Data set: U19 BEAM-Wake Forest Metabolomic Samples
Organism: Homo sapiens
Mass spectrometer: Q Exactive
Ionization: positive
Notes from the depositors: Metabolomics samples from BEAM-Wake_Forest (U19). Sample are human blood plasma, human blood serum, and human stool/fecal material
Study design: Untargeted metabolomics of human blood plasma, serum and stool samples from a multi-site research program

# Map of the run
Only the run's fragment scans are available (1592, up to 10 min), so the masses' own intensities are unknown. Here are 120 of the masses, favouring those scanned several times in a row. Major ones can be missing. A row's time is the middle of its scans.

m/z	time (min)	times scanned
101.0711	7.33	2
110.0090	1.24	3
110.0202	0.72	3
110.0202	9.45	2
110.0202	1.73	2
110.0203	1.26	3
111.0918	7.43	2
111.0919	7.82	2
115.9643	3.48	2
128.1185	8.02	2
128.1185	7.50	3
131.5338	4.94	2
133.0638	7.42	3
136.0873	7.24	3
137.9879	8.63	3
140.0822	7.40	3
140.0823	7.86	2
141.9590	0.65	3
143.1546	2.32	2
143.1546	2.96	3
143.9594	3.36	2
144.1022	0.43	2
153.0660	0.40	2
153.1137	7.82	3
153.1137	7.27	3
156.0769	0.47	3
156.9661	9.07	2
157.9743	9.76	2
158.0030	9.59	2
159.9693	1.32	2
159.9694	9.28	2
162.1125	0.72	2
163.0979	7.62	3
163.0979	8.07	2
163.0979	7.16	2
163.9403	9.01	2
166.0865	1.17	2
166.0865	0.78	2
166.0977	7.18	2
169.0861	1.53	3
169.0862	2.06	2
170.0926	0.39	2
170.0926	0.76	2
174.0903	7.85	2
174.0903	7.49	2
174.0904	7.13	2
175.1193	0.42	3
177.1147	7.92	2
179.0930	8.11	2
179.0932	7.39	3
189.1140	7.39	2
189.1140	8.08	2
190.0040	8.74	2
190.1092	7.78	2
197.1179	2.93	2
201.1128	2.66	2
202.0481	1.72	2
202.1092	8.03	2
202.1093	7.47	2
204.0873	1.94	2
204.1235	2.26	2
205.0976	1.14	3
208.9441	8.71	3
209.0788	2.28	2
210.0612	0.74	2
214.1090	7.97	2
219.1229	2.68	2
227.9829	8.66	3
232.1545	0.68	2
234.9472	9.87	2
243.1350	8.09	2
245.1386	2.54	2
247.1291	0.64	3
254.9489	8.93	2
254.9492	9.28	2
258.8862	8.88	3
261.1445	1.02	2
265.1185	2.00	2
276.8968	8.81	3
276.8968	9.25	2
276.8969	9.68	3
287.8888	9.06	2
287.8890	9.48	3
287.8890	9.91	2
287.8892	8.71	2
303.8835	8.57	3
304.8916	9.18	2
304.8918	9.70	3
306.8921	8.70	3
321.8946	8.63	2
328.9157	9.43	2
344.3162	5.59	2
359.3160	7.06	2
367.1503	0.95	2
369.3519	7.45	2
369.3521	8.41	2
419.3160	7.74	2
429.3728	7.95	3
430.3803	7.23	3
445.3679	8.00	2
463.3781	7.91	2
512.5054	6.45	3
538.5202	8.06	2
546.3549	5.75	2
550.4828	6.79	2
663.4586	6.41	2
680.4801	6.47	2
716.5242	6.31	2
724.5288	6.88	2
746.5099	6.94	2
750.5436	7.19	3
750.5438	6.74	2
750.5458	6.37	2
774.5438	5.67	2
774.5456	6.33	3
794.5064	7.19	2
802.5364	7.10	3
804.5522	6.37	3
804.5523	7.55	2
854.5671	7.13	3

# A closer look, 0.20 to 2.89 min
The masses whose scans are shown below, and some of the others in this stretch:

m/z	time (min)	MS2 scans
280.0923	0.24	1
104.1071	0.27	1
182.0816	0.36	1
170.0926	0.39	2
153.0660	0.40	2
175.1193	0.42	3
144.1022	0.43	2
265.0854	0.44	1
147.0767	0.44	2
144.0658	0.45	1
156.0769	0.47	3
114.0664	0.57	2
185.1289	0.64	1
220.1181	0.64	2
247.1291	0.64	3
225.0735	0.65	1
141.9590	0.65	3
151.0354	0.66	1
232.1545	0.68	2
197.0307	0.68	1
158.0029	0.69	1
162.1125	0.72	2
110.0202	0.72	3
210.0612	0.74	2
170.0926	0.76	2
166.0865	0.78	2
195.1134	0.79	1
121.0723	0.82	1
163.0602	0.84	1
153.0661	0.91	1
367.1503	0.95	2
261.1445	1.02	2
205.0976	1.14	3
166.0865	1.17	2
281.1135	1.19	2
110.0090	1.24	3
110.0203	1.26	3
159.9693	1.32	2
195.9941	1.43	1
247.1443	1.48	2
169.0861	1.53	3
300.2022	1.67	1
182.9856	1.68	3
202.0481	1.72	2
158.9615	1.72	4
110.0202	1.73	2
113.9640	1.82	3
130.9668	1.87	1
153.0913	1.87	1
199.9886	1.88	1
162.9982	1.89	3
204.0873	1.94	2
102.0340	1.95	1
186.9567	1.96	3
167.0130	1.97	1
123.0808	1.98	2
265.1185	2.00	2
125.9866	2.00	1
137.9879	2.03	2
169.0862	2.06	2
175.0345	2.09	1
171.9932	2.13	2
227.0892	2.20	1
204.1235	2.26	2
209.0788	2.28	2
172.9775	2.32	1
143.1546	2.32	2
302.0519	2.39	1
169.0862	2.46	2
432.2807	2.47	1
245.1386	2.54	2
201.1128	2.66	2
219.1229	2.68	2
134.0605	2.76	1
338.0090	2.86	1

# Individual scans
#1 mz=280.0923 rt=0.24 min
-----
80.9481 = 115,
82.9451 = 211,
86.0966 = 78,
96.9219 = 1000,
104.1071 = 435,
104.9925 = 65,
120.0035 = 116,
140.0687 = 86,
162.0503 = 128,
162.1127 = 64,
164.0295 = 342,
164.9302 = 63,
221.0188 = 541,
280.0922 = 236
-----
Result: Composition C8H20NNaO6P+; not identified further.

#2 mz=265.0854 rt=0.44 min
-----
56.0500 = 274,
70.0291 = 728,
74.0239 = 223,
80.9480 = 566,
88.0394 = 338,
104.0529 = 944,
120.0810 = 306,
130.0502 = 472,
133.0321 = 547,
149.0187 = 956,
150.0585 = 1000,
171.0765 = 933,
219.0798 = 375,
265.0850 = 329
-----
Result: Tentatively CSCCC(NC(=O)CC(N)C(=O)O)C(=O)O (C9H16N2O5S, [M+H]+).
Peaks:
- m/z 265.0850 C9H17N2O5S+ (precursor)
- m/z 219.0798 C8H15N2O3S+ (loss of CH2O2)
- m/z 171.0765 C7H11N2O3+ (loss of C2H6O2S)
- m/z 150.0585 C5H12NO2S+ (loss of C4H5NO3)
- m/z 149.0187 C3H5N2O5+ (loss of C6H12S)
- m/z 133.0321 C5H9O2S+ (loss of C4H8N2O3)
- m/z 130.0502 C5H8NO3+ (loss of C4H9NO2S)
- m/z 120.0810 C8H10N+
- m/z 104.0529 C4H10NS+ (loss of C5H7NO5)
- m/z 88.0394 C3H6NO2+ (loss of C6H11NO3S)
- m/z 74.0239 C2H4NO2+ (loss of C7H13NO3S)
- m/z 70.0291 C3H4NO+ (loss of C6H13NO4S)
- m/z 56.0500 C3H6N+
Chance of each structure for C9H16N2O5S [M+H]+:
- CSCCC(NC(=O)CC(N)C(=O)O)C(=O)O, p=70%
- Asp-Met, CSCCC(NC(=O)C(N)CC(=O)O)C(=O)O, p=12%
- none of these, p=18%

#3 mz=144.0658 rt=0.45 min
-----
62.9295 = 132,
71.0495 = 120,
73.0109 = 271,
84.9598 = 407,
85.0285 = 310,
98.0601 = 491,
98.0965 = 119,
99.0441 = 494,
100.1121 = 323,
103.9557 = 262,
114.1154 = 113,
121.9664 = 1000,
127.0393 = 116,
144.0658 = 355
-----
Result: Composition C6H10NO3+; not identified further. Much of the strong signal is not assigned to this ion.

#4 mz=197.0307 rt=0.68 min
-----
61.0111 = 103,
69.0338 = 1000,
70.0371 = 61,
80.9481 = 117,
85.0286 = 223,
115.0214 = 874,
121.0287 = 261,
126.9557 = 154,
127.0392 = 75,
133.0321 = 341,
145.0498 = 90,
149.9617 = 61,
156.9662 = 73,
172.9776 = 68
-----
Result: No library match. Tentative formulas, best first: C6H13O3S2+ 0.18. Small ions: 127.0392 C6H7O3+, 85.0286 C4H5O2+.

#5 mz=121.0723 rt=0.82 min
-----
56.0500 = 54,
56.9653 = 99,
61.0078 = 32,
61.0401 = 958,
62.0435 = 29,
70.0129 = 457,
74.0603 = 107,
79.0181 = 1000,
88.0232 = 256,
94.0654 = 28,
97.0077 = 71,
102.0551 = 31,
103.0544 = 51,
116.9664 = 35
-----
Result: Tentative composition C2H9N4O2+. The call may need more than this one scan. Much of the strong signal is not assigned to this ion.

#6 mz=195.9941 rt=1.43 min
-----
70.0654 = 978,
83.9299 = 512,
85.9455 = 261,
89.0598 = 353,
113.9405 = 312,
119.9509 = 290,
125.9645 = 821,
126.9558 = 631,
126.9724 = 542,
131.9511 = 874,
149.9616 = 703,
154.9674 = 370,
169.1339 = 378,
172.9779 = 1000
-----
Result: Likely inorganic or metal-containing ion.

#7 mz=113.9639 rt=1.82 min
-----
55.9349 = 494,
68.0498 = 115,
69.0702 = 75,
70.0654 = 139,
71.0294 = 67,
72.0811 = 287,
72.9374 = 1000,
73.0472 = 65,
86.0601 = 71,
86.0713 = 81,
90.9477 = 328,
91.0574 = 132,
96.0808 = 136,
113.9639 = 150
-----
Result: Probably not a sample metabolite as such: iron adduct ion, FeC2H4NO+.

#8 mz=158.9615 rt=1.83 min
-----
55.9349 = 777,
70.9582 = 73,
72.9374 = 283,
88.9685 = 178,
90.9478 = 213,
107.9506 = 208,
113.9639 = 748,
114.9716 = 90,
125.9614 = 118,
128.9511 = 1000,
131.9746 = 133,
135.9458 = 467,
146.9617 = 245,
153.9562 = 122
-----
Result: Likely salt cluster ion.

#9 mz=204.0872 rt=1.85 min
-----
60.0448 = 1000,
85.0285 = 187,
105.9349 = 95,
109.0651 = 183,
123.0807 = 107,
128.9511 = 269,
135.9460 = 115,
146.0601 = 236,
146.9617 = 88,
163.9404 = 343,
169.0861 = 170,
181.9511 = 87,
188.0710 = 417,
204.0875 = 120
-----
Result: Composition C8H14NO5+; not identified further. This scan alone may not settle the call.

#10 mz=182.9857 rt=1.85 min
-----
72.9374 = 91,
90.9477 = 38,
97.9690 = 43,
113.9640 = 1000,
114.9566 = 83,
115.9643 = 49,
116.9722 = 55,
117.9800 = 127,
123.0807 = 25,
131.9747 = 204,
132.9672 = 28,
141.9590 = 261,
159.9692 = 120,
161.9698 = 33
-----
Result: Likely inorganic or metal-containing ion.

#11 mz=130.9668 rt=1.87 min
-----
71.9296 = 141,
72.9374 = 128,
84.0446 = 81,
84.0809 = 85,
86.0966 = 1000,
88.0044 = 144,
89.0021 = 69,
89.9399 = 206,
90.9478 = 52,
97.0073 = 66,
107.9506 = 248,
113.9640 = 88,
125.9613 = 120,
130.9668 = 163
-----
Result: Probably not a sample metabolite as such: iron adduct ion, FeC2H5NO2+. This scan alone may not settle the call.

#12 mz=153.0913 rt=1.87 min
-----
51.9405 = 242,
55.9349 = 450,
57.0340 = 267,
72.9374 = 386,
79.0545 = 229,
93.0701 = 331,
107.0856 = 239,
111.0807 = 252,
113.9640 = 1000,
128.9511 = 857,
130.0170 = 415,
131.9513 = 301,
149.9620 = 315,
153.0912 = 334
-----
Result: C9H13O2+; most likely C9H12O2 as [M+H]+. No structure assigned. Much of the strong signal is not assigned to this ion.

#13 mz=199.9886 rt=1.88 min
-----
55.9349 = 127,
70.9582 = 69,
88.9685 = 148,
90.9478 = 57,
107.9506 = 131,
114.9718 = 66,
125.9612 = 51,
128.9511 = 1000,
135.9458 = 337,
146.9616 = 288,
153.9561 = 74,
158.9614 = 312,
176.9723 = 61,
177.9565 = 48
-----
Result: Likely inorganic or metal-containing ion.

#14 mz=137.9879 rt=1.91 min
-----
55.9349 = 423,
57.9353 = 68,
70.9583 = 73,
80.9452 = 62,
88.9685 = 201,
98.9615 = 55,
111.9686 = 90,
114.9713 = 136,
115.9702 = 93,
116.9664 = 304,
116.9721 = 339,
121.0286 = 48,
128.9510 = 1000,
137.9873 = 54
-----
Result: Likely inorganic or metal-containing ion.

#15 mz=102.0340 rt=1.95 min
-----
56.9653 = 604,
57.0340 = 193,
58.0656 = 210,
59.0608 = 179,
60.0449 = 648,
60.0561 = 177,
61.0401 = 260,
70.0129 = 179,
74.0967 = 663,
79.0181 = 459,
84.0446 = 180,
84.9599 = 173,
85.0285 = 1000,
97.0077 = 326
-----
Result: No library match. No confident formula.

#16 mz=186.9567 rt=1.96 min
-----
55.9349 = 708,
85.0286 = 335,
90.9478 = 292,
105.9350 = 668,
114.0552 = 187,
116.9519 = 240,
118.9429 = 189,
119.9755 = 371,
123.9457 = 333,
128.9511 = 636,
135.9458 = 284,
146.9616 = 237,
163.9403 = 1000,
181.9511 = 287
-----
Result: Likely inorganic or metal-containing ion.

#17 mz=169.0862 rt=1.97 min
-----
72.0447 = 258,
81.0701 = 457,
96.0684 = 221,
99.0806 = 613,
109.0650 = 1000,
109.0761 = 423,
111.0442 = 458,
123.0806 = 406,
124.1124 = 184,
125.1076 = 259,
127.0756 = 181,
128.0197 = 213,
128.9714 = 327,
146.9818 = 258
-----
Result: C9H13O3+; most likely C9H12O3 as [M+H]+. No structure assigned.
Peaks:
- m/z 127.0756 C7H11O2+ (loss of C2H2O)
- m/z 123.0806 C8H11O+ (loss of CH2O2)
- m/z 111.0442 C6H7O2+ (loss of C3H6O)
- m/z 109.0650 C7H9O+ (loss of C2H4O2)
- m/z 99.0806 C6H11O+ (loss of C3H2O2)
- m/z 81.0701 C6H9+ (loss of C3H4O3)
Chance of each structure for C9H12O3 [M+H]+:
- Epoxyoxophorone, CC1(C)CC(=O)C2OC2(C)C1=O, p=7%
- 4,4-dimethyl-3-(2-oxopropylidene)oxolan-2-one, CC(=O)C=C1C(=O)OCC1(C)C, p=4%
- 8-methyl-4,6,7,8-tetrahydro-3H-pyrano[3,2-b]pyran-2-one, CC1CCOC2=C1OC(=O)CC2, p=3%
- none of these, p=86%

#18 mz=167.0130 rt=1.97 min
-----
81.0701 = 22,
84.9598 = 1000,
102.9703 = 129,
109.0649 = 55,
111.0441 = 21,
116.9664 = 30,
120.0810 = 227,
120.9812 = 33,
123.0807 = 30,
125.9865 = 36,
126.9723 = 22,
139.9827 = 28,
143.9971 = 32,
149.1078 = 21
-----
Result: Probably not a sample metabolite as such: calcium adduct ion, CaC5H7N2O2+.

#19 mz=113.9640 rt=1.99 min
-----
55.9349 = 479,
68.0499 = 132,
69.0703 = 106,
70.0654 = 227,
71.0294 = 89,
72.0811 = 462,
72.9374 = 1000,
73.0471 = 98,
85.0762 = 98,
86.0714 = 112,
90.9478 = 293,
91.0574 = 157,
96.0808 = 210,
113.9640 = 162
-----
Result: Probably not a sample metabolite as such: iron adduct ion, FeC2H4NO+. This scan alone may not settle the call.

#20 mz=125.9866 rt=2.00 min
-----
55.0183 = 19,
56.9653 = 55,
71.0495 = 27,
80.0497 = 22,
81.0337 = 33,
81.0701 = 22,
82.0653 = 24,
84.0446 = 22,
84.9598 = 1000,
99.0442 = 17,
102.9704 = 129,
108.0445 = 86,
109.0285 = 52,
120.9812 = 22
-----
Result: Probably not a sample metabolite as such: calcium adduct ion, CaC3H4NO2+.

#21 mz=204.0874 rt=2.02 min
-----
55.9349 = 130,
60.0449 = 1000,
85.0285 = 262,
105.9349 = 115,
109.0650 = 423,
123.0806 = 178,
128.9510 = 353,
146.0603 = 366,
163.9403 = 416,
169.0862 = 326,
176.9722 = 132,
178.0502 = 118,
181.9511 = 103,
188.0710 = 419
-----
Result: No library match. No confident formula. Small ions: 85.0285 C4H5O2+, 60.0449 C2H6NO+.

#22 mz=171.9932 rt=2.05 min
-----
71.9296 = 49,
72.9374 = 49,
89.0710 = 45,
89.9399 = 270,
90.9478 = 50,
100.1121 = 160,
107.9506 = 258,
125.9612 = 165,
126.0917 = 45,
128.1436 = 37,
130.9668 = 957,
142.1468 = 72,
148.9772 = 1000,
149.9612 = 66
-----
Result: Likely inorganic or metal-containing ion.

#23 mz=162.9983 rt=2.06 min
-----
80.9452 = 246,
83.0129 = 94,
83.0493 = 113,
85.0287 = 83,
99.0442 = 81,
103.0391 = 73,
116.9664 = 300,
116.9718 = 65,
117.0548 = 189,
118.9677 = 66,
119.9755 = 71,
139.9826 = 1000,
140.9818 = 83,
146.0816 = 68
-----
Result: Likely inorganic or metal-containing ion. This scan alone may not settle the call.

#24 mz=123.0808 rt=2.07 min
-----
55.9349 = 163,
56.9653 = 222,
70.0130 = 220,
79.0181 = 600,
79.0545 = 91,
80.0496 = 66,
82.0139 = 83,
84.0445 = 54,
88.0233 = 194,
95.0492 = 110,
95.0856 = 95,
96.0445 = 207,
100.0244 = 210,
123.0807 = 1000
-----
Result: C8H11O+; most likely C8H10O as [M+H]+. No structure assigned.

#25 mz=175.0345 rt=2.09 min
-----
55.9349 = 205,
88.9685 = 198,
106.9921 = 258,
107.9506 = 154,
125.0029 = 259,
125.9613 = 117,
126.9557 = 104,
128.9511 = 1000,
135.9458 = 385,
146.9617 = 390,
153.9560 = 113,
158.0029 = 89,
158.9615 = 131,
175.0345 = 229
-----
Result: Likely inorganic or metal-containing ion.

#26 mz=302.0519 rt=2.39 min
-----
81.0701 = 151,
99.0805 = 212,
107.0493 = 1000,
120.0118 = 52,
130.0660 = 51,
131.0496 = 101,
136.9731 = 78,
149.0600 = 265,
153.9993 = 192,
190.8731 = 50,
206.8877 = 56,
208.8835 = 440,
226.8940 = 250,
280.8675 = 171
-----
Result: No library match. No confident formula. Small ions: 107.0493 C7H7O+, 99.0805 C6H11O+, 81.0701 C6H9+.

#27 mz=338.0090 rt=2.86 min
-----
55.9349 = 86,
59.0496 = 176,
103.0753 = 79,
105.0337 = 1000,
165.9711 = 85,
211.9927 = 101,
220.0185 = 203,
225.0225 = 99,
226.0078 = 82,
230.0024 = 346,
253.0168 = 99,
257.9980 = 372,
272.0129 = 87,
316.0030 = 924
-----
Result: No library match. No confident formula. Small ions: 103.0753 C5H11O2+, 59.0496 C3H7O+.

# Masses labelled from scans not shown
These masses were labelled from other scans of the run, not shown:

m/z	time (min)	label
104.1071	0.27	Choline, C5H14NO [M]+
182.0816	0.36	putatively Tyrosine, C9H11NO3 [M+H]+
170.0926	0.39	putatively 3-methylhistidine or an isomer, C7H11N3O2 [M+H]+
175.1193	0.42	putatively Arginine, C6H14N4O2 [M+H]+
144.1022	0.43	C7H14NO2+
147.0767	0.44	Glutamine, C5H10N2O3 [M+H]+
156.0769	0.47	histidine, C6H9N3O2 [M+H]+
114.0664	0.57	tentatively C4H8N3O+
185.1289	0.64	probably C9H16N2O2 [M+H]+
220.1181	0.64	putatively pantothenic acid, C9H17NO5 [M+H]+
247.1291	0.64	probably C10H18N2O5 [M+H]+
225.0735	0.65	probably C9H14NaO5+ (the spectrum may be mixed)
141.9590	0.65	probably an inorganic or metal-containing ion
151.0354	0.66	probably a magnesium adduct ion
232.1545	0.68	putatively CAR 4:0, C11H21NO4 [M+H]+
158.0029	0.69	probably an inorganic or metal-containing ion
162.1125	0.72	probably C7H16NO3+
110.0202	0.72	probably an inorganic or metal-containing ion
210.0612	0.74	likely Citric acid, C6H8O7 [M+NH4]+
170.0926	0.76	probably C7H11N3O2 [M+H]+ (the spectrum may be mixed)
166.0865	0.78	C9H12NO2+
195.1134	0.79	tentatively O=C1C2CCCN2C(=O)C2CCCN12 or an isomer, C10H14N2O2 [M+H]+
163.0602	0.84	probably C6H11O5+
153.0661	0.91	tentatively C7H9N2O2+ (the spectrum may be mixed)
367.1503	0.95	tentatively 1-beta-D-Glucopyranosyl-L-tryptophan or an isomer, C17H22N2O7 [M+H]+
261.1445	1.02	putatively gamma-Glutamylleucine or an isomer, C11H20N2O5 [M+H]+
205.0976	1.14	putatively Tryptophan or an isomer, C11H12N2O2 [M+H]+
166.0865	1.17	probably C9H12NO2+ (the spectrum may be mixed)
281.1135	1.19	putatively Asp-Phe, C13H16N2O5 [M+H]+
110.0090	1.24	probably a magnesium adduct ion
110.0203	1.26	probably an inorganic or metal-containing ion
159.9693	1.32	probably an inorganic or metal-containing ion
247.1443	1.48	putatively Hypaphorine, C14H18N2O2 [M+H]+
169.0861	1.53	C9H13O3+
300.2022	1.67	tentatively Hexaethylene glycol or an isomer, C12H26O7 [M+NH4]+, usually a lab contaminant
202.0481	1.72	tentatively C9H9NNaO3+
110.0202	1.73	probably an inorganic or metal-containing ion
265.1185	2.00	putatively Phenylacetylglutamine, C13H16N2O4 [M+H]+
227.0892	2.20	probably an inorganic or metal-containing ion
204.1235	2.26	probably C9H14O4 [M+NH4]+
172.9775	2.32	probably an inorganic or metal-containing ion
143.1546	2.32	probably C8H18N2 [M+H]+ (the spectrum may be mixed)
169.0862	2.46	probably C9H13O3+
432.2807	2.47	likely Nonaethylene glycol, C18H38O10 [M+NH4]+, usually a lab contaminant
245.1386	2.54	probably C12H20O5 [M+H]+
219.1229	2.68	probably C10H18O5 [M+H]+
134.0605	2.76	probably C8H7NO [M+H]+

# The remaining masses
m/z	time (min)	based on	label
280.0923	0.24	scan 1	probably C8H20NNaO6P+
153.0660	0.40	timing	probably [M+H-NH3]+ of the molecule that gives 170.0926 (putatively 3-methylhistidine or an isomer)
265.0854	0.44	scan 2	tentatively CSCCC(NC(=O)CC(N)C(=O)O)C(=O)O, C9H16N2O5S [M+H]+
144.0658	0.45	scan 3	probably C6H10NO3+ (the spectrum may be mixed)
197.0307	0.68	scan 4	unlabelled
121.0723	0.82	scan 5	tentatively C2H9N4O2+ (the spectrum may be mixed)
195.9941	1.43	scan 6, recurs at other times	probably an inorganic or metal-containing ion (perhaps background, or a peak's tail)
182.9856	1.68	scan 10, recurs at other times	probably an inorganic or metal-containing ion (perhaps background, or a peak's tail)
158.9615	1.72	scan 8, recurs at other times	probably a salt cluster ion (perhaps background, or a peak's tail)
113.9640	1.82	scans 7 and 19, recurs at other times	probably an iron adduct ion (perhaps background, or a peak's tail)
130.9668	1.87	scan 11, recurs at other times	probably an iron adduct ion (perhaps background, or a peak's tail)
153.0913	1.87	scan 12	probably C9H12O2 [M+H]+ (the spectrum may be mixed)
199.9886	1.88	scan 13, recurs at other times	probably an inorganic or metal-containing ion (perhaps background, or a peak's tail)
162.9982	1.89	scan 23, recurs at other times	probably an inorganic or metal-containing ion (perhaps background, or a peak's tail)
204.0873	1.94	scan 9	probably C8H14NO5+
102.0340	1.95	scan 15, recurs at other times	unlabelled (perhaps background, or a peak's tail)
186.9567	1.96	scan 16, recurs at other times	probably an inorganic or metal-containing ion (perhaps background, or a peak's tail)
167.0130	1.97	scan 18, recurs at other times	probably a calcium adduct ion (perhaps background, or a peak's tail)
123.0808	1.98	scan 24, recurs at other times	probably C8H10O [M+H]+ (perhaps background, or a peak's tail)
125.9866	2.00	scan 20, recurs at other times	probably a calcium adduct ion (perhaps background, or a peak's tail)
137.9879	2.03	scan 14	probably an inorganic or metal-containing ion
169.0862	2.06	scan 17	probably C9H12O3 [M+H]+
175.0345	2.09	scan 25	probably an inorganic or metal-containing ion
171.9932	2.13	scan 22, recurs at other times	probably an inorganic or metal-containing ion (perhaps background, or a peak's tail)
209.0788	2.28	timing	probably [M+Na]+ of the molecule that gives 204.1235 (C9H14O4)
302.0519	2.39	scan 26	unlabelled
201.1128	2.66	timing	probably [M+H-H2O]+ of the molecule that gives 219.1229 (C10H18O5)
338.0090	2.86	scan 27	unlabelled

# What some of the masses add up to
- At 0.39 min, 2 masses probably come from one molecule, putatively 3-methylhistidine or an isomer (C7H11N3O2): 170.0926 [M+H]+ and 153.0660 [M+H-NH3]+.
- At 2.26 min, 2 masses probably come from one molecule, C9H14O4: 204.1235 [M+NH4]+ and 209.0788 [M+Na]+.
- At 2.68 min, 2 masses probably come from one molecule, C10H18O5: 219.1229 [M+H]+ and 201.1128 [M+H-H2O]+.